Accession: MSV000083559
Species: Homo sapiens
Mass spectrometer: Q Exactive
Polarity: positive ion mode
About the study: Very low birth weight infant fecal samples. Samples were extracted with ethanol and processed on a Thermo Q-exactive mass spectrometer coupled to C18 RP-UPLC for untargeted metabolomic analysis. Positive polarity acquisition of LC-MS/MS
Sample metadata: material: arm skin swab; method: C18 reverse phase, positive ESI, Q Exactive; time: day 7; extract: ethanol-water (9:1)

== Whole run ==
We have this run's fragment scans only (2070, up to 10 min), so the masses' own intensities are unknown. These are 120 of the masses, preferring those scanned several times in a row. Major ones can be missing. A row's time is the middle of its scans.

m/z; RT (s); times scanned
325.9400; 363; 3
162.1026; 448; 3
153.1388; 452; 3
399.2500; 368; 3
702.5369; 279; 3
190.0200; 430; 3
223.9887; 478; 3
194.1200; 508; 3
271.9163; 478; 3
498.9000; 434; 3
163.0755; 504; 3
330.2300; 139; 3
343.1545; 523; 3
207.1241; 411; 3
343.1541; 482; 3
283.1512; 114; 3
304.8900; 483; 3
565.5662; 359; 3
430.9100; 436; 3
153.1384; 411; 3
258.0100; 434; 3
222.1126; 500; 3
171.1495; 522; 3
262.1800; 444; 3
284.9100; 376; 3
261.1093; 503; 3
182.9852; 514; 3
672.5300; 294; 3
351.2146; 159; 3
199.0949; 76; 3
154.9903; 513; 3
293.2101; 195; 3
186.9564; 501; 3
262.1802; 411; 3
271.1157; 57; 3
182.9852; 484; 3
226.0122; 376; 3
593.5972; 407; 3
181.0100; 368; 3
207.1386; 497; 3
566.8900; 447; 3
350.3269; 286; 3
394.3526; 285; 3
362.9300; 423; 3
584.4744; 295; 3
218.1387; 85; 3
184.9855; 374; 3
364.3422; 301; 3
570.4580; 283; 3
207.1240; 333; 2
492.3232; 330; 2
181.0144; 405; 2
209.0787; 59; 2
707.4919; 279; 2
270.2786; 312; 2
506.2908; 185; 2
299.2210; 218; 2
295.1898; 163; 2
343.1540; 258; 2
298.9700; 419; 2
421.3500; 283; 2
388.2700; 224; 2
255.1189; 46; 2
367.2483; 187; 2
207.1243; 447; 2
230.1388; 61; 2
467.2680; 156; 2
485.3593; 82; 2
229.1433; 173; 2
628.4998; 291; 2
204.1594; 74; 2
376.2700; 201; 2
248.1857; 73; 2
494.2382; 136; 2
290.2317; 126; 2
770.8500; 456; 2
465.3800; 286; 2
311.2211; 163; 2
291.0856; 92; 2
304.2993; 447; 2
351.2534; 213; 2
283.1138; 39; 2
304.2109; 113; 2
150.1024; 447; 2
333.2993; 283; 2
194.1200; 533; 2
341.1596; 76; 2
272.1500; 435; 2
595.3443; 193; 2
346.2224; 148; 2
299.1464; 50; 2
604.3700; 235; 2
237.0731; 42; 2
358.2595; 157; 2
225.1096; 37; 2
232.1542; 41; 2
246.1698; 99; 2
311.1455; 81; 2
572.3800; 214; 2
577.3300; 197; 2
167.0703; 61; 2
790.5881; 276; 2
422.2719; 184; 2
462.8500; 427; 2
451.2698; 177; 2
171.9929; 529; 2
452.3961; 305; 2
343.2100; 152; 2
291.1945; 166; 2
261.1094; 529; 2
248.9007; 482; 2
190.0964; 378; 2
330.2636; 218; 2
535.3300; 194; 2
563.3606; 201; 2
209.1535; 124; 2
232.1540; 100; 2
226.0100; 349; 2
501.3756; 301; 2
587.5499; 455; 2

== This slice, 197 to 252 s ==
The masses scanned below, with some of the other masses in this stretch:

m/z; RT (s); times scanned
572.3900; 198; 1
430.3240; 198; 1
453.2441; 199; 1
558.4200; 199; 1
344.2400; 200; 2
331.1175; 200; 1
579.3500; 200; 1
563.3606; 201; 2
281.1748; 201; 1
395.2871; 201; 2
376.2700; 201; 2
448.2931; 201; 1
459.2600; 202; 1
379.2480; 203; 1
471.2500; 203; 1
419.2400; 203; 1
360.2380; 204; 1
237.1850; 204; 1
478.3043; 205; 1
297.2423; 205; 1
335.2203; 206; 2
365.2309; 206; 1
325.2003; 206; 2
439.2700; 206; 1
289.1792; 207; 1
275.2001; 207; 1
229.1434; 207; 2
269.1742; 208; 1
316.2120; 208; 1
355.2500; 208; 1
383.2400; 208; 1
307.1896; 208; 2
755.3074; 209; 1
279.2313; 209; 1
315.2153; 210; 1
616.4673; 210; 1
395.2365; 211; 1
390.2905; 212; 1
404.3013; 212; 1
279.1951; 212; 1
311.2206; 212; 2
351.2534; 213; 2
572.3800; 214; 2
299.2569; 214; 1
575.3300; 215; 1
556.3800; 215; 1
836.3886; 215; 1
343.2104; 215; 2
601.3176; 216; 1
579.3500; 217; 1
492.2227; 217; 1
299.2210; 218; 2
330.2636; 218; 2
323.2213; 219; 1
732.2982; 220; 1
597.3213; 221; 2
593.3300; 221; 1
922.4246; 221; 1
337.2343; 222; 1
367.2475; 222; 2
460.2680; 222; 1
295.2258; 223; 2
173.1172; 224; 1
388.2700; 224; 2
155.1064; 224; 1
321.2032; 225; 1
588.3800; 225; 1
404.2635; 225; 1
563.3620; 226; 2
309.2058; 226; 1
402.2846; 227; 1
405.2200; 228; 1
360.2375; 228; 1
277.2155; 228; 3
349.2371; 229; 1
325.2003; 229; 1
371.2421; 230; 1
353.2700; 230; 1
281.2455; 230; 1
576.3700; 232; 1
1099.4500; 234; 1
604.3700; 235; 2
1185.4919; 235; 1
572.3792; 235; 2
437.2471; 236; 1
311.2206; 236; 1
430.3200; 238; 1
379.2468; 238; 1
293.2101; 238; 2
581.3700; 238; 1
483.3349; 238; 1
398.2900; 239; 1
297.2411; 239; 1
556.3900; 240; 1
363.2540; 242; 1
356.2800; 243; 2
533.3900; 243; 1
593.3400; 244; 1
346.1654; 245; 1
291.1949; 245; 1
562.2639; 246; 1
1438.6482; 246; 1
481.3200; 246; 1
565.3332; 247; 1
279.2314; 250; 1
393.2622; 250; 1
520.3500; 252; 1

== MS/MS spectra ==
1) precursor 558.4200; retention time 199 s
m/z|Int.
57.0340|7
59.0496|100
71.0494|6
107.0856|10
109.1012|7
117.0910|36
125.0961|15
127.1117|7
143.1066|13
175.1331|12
[M+NH4]+ of C27H56O10: PPG (9), CC(O)COC(C)COC(C)COC(C)COC(C)COC(C)COC(C)COC(C)COC(C)CO. Confidence 0.91.
Structure candidates for C27H56O10 [M+NH4]+, most likely first:
- PPG (9), CC(O)COC(C)COC(C)COC(C)COC(C)COC(C)COC(C)COC(C)COC(C)CO (91%)
- none of these (9%)

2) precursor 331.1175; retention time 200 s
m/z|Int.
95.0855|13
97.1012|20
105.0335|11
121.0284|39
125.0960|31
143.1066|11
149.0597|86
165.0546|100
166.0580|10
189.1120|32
C18H19O6+; most likely C18H18O6 as [M+H]+. No structure assigned. Confidence 0.96.
Structure candidates for C18H18O6 [M+H]+, most likely first:
- O=C(OCCOCCOC(=O)c1ccc(O)cc1)c1ccccc1 (in silico) (15%)
- O=C(OCCOCCOC(=O)c1ccccc1O)c1ccccc1 (in silico) (3%)
- none of these (82%)

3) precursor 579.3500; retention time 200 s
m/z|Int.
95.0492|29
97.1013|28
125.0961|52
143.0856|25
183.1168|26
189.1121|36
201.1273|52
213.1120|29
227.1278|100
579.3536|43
Appears at about the same time as scan 1, and together they fit one molecule, C27H56O10, as [M+NH4]+ there and [M+K]+ here. From this scan alone: Best ion formula, uncertain: C32H51O9+. A better scan would help confirm this. Confidence 0.89.

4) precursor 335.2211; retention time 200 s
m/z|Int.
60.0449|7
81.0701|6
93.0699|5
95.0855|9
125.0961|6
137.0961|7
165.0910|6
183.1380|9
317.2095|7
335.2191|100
Mass differences fit H2O to 317.2095. Best ion formula, uncertain: C18H32NaO4+. Confidence 0.90.

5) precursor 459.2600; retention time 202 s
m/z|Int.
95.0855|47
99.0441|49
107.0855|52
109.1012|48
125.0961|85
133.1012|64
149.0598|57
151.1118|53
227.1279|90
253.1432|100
Composition C23H39O9+; not identified further. Confidence 0.96.

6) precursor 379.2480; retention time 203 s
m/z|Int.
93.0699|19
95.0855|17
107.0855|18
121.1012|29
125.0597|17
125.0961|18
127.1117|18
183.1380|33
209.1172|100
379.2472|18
Composition C22H35O5+; not identified further. Confidence 1.00.

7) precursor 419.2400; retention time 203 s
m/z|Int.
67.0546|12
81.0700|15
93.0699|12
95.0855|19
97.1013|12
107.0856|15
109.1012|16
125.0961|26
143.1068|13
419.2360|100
Fragments with one fitting formula: 109.1012 C8H13+, 107.0856 C8H11+, 97.1013 C7H13+, 95.0855 C7H11+, 81.0700 C6H9+. Ranked ion formulas (unconfirmed): C19H35N2O8+ 0.11. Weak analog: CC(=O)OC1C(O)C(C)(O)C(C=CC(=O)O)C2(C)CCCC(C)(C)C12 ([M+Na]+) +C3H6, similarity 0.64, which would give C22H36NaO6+.

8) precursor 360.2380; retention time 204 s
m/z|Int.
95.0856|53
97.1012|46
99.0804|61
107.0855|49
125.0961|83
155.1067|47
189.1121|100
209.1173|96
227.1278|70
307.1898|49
C18H34NO6+; most likely C18H30O6 as [M+NH4]+. No structure assigned. Confidence 0.97.

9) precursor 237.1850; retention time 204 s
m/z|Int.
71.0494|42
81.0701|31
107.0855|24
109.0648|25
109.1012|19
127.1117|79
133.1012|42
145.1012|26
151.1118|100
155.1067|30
Composition C15H25O2+; not identified further. Confidence 1.00.

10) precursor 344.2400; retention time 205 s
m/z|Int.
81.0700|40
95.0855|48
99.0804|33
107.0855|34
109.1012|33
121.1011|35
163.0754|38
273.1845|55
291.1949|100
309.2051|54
C18H34NO5+; most likely C18H30O5 as [M+NH4]+. No structure assigned. A better scan would help confirm this. Confidence 0.85.

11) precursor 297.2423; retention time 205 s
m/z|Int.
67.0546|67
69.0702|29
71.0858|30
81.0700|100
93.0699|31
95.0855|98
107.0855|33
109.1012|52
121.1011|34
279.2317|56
Composition C18H33O3+; not identified further. Confidence 1.00.

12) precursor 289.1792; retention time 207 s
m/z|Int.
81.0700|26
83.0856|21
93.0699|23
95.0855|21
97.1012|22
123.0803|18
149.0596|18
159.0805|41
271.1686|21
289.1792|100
C18H25O3+; most likely C18H24O3 as [M+H]+. No structure assigned. Confidence 0.80.

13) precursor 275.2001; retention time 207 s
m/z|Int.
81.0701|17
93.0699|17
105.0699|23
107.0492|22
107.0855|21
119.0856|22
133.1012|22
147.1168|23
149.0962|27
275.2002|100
Composition C18H27O2+; not identified further. May be an in-source fragment. Confidence 1.00.

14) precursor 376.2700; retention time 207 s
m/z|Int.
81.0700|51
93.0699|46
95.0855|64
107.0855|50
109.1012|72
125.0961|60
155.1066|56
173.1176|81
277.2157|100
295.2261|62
C19H38NO6+; most likely C19H34O6 as [M+NH4]+. No structure assigned. A better scan would help confirm this. Confidence 0.83.

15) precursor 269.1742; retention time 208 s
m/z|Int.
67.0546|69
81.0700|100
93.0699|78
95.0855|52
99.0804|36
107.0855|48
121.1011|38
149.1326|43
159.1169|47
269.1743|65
Level 3: related to the [M+H-H2O]+ ion of Dodecanedioic acid, O=C(O)CCCCCCCCCCC(=O)O, with +C3H4O (+56.0262 Da). Ion formula C15H25O4+. Treat the relationship as a lead only.

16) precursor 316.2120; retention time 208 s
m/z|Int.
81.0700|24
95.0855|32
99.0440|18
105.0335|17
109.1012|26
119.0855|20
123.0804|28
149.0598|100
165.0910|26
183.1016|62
C16H30NO5+; most likely C16H26O5 as [M+NH4]+. No structure assigned. Confidence 0.97.

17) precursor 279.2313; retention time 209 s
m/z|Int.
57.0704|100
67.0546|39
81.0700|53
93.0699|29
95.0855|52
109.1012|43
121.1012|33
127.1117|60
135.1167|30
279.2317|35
Composition C18H31O2+; not identified further. Confidence 1.00.

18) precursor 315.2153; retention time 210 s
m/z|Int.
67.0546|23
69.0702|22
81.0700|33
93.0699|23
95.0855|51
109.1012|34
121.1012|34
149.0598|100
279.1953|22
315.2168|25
C17H31O5+; most likely C17H30O5 as [M+H]+. No structure assigned. Confidence 0.82.

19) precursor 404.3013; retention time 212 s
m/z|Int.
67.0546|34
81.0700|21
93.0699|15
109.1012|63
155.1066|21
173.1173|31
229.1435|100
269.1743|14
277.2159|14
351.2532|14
C21H42NO6+; most likely C21H38O6 as [M+NH4]+. No structure assigned. Confidence 0.98.

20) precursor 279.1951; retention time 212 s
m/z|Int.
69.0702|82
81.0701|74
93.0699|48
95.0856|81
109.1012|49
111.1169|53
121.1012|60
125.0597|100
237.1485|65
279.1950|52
Comes out with scan 18, and the two masses fit one molecule, C17H30O5, as [M+H]+ there and [M+H-2H2O]+ here. That would make the ion C17H27O3+.

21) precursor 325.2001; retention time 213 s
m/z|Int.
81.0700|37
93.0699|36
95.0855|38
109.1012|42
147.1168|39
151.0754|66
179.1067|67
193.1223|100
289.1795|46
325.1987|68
Composition C18H29O5+; not identified further. Confidence 0.93.

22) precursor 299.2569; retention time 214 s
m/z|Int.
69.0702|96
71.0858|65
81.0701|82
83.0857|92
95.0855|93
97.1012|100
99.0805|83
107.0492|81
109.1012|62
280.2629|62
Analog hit: FA 18:1 | [M+H]+ | delta +15.9949 | +O. Formula C18H34O3, [M+H]+. The link is tentative.

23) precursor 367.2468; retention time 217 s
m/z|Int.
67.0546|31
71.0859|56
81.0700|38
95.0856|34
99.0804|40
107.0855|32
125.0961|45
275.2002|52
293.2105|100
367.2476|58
Composition C21H35O5+; not identified further. Confidence 0.90.

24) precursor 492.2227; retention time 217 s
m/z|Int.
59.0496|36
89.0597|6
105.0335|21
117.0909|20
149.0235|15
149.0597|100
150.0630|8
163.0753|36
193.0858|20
C25H34NO9+; most likely C25H30O9 as [M+NH4]+. No structure assigned. Confidence 0.99. Class: Benzene and substituted derivatives.

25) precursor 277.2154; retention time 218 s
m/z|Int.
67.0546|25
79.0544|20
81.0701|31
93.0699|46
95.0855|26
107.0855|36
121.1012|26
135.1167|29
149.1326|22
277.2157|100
Composition C18H29O2+; not identified further. Confidence 1.00.

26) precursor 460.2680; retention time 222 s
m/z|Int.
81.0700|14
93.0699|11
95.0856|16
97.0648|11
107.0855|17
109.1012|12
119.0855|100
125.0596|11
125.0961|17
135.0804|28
Fragments with one fitting formula: 119.0855 C9H11+, 109.1012 C8H13+, 107.0855 C8H11+, 95.0856 C7H11+, 81.0700 C6H9+. Ranked ion formulas (unconfirmed): C26H38NO6+ 0.37. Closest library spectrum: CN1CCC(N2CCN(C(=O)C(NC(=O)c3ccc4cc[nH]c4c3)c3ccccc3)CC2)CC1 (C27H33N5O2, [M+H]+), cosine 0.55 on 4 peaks; too weak to name it.

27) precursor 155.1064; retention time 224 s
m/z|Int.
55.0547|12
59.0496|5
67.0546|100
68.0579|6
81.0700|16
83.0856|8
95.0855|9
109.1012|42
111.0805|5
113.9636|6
Composition C9H15O2+; not identified further. Confidence 1.00.

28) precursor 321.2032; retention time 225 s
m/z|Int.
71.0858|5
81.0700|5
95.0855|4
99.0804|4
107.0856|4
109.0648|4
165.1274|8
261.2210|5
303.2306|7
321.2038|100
C17H30NaO4+; most likely C17H30O4 as [M+Na]+. No structure assigned. This ion alone may not settle the call. Confidence 0.91.

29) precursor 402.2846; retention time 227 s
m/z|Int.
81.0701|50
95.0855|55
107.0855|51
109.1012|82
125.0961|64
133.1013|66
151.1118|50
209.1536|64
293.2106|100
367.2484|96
C21H40NO6+; most likely C21H36O6 as [M+NH4]+. No structure assigned. Confidence 0.96.

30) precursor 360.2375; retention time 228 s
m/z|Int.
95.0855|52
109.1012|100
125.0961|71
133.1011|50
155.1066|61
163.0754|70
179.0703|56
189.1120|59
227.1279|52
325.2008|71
Composition C18H34NO6+; not identified further. Confidence 0.95.

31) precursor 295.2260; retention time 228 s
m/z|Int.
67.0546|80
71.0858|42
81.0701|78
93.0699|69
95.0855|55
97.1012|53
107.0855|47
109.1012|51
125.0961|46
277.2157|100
Composition C18H31O3+; not identified further. Confidence 1.00.

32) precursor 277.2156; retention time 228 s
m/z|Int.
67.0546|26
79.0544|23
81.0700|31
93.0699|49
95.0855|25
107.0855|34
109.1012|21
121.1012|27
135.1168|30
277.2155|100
Composition C18H29O2+; not identified further. Confidence 1.00.

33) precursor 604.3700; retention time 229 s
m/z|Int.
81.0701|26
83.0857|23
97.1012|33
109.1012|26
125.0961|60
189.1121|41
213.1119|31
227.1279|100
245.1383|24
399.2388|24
C30H54NO11+; most likely C30H50O11 as [M+NH4]+. No structure assigned. Confidence 0.99.

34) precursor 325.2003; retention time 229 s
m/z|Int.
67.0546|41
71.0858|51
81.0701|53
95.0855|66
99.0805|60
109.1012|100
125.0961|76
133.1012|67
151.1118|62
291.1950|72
Composition C18H29O5+; not identified further. Confidence 0.98.

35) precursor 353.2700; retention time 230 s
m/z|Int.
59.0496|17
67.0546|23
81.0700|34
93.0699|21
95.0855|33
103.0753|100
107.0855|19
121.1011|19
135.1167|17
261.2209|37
C21H37O4+; most likely C21H36O4 as [M+H]+. No structure assigned. Confidence 0.98.

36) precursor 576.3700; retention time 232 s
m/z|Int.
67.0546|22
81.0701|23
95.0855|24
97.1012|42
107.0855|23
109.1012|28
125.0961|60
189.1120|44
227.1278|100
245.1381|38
C29H54NO10+; most likely C29H50O10 as [M+NH4]+. No structure assigned. Confidence 0.94.

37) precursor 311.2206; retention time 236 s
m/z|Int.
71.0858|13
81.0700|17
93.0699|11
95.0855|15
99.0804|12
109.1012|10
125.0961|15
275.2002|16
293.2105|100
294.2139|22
Composition C18H31O4+; not identified further. Confidence 1.00.

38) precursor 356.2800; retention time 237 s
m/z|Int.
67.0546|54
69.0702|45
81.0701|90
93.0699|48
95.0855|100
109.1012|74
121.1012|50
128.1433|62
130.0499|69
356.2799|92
Composition C20H38NO4+; not identified further. Confidence 0.95.

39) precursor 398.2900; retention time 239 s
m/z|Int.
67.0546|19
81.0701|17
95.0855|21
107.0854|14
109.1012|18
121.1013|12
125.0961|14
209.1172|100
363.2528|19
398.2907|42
Formula only (level 4): C22H39NO5, [M+H]+.

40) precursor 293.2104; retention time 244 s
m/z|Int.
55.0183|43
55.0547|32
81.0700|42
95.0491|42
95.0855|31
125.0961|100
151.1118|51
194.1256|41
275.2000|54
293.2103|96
Composition C18H29O3+; not identified further. Confidence 1.00. Class: Fatty Acyls.

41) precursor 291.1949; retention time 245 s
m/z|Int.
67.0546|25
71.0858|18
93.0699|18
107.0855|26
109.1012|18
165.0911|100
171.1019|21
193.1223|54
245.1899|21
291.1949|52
Composition C18H27O3+; not identified further. Confidence 0.98.

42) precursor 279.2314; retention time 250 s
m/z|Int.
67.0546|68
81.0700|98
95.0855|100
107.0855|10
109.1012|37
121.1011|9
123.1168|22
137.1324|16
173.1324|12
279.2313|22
Composition C18H31O2+; not identified further. Confidence 1.00.

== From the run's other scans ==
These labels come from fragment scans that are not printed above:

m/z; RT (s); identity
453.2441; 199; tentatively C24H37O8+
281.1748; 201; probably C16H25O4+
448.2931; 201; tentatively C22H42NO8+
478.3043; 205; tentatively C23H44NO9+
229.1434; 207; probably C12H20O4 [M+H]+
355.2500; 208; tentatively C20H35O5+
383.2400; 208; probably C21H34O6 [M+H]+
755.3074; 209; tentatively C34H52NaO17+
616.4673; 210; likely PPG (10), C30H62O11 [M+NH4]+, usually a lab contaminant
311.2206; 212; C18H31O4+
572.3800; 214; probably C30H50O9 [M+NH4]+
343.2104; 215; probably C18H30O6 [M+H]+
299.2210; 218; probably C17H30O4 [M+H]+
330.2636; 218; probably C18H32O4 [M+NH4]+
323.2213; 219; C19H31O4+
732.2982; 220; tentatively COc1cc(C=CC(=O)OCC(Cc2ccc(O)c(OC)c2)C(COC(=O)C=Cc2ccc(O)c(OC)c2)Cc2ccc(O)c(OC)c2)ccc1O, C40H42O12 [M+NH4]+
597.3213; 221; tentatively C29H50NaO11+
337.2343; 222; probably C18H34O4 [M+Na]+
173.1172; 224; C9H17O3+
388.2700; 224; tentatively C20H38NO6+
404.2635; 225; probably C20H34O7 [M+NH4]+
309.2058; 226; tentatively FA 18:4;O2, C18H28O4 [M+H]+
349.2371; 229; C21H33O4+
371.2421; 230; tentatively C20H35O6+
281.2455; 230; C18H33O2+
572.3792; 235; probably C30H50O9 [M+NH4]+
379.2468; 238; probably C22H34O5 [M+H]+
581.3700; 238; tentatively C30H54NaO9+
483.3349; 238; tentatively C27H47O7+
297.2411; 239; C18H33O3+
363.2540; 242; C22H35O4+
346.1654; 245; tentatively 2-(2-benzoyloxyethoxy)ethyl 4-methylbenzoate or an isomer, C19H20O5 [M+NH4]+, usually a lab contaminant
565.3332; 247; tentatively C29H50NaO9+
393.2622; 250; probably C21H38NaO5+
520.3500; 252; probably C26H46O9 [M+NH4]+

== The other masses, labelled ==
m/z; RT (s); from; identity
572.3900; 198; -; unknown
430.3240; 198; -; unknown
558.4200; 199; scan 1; PPG (9), C27H56O10 [M+NH4]+, usually a lab contaminant
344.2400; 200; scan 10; probably C18H30O5 [M+NH4]+
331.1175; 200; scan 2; probably C18H18O6 [M+H]+
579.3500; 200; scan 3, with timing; tentatively C32H51O9+, though it may just be [M+K]+ of the molecule that gives 558.4200 (PPG (9)), usually a lab contaminant
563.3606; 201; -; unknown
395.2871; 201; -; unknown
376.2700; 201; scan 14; probably C19H34O6 [M+NH4]+
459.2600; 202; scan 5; C23H39O9+
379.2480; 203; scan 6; C22H35O5+
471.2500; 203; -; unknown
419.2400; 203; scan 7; unknown
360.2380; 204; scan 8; probably C18H30O6 [M+NH4]+
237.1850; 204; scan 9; C15H25O2+
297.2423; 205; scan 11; C18H33O3+
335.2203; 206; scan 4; tentatively C18H32NaO4+
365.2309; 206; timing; probably [M+H-H2O]+ of the molecule that gives 383.2400 (C21H34O6)
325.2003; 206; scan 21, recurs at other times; C18H29O5+ (perhaps background, or a peak's tail)
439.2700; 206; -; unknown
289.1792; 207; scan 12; probably C18H24O3 [M+H]+
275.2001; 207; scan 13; C18H27O2+
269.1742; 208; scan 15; C15H25O4+
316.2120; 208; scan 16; probably C16H26O5 [M+NH4]+
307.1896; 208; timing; probably [M+H-2H2O]+ of the molecule that gives 360.2380 (C18H30O6)
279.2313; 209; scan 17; C18H31O2+
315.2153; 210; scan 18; probably C17H30O5 [M+H]+
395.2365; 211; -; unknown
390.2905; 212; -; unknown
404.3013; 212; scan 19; probably C21H38O6 [M+NH4]+
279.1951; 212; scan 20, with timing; probably [M+H-2H2O]+ of the molecule that gives 315.2153 (C17H30O5)
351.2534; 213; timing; probably [M+H-2H2O]+ of the molecule that gives 404.3013 (C21H38O6)
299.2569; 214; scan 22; probably C18H34O3 [M+H]+
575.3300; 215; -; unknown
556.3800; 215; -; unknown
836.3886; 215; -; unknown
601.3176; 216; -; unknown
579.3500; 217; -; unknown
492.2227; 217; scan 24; probably C25H30O9 [M+NH4]+
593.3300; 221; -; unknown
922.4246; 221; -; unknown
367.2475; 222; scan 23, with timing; probably [M+H-H2O]+ of the molecule that gives 402.2846 (C21H36O6)
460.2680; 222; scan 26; unknown
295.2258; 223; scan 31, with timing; probably [M+H-H2O]+ of the molecule that gives 330.2636 (C18H32O4)
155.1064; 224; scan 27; C9H15O2+
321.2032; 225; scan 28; probably C17H30O4 [M+Na]+
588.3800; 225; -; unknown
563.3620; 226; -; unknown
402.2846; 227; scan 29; probably C21H36O6 [M+NH4]+
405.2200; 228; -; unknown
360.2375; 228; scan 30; C18H34NO6+
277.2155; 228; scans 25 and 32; C18H29O2+
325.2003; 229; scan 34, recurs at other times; C18H29O5+ (perhaps background, or a peak's tail)
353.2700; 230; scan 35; probably C21H36O4 [M+H]+
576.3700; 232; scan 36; probably C29H50O10 [M+NH4]+
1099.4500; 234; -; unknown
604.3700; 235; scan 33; probably C30H50O11 [M+NH4]+
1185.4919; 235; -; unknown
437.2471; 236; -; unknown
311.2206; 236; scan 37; C18H31O4+
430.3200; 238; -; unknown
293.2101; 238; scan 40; C18H29O3+
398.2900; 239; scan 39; probably C22H39NO5 [M+H]+
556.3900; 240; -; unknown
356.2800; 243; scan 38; C20H38NO4+
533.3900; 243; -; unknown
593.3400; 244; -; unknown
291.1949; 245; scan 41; C18H27O3+
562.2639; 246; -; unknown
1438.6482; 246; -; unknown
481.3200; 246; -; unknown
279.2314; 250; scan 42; C18H31O2+

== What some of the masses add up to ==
- At 204 s, 2 masses probably come from one molecule, C18H30O6: 360.2380 [M+NH4]+ and 307.1896 [M+H-2H2O]+.
- At 208 s, 2 masses probably come from one molecule, C21H34O6: 383.2400 [M+H]+ and 365.2309 [M+H-H2O]+.
- At 210 s, 2 masses probably come from one molecule, C17H30O5: 315.2153 [M+H]+ and 279.1951 [M+H-2H2O]+.
- At 212 s, 2 masses probably come from one molecule, C21H38O6: 404.3013 [M+NH4]+ and 351.2534 [M+H-2H2O]+.
- At 218 s, 2 masses probably come from one molecule, C18H32O4: 330.2636 [M+NH4]+ and 295.2258 [M+H-H2O]+.
- At 227 s, 2 masses probably come from one molecule, C21H36O6: 402.2846 [M+NH4]+ and 367.2475 [M+H-H2O]+.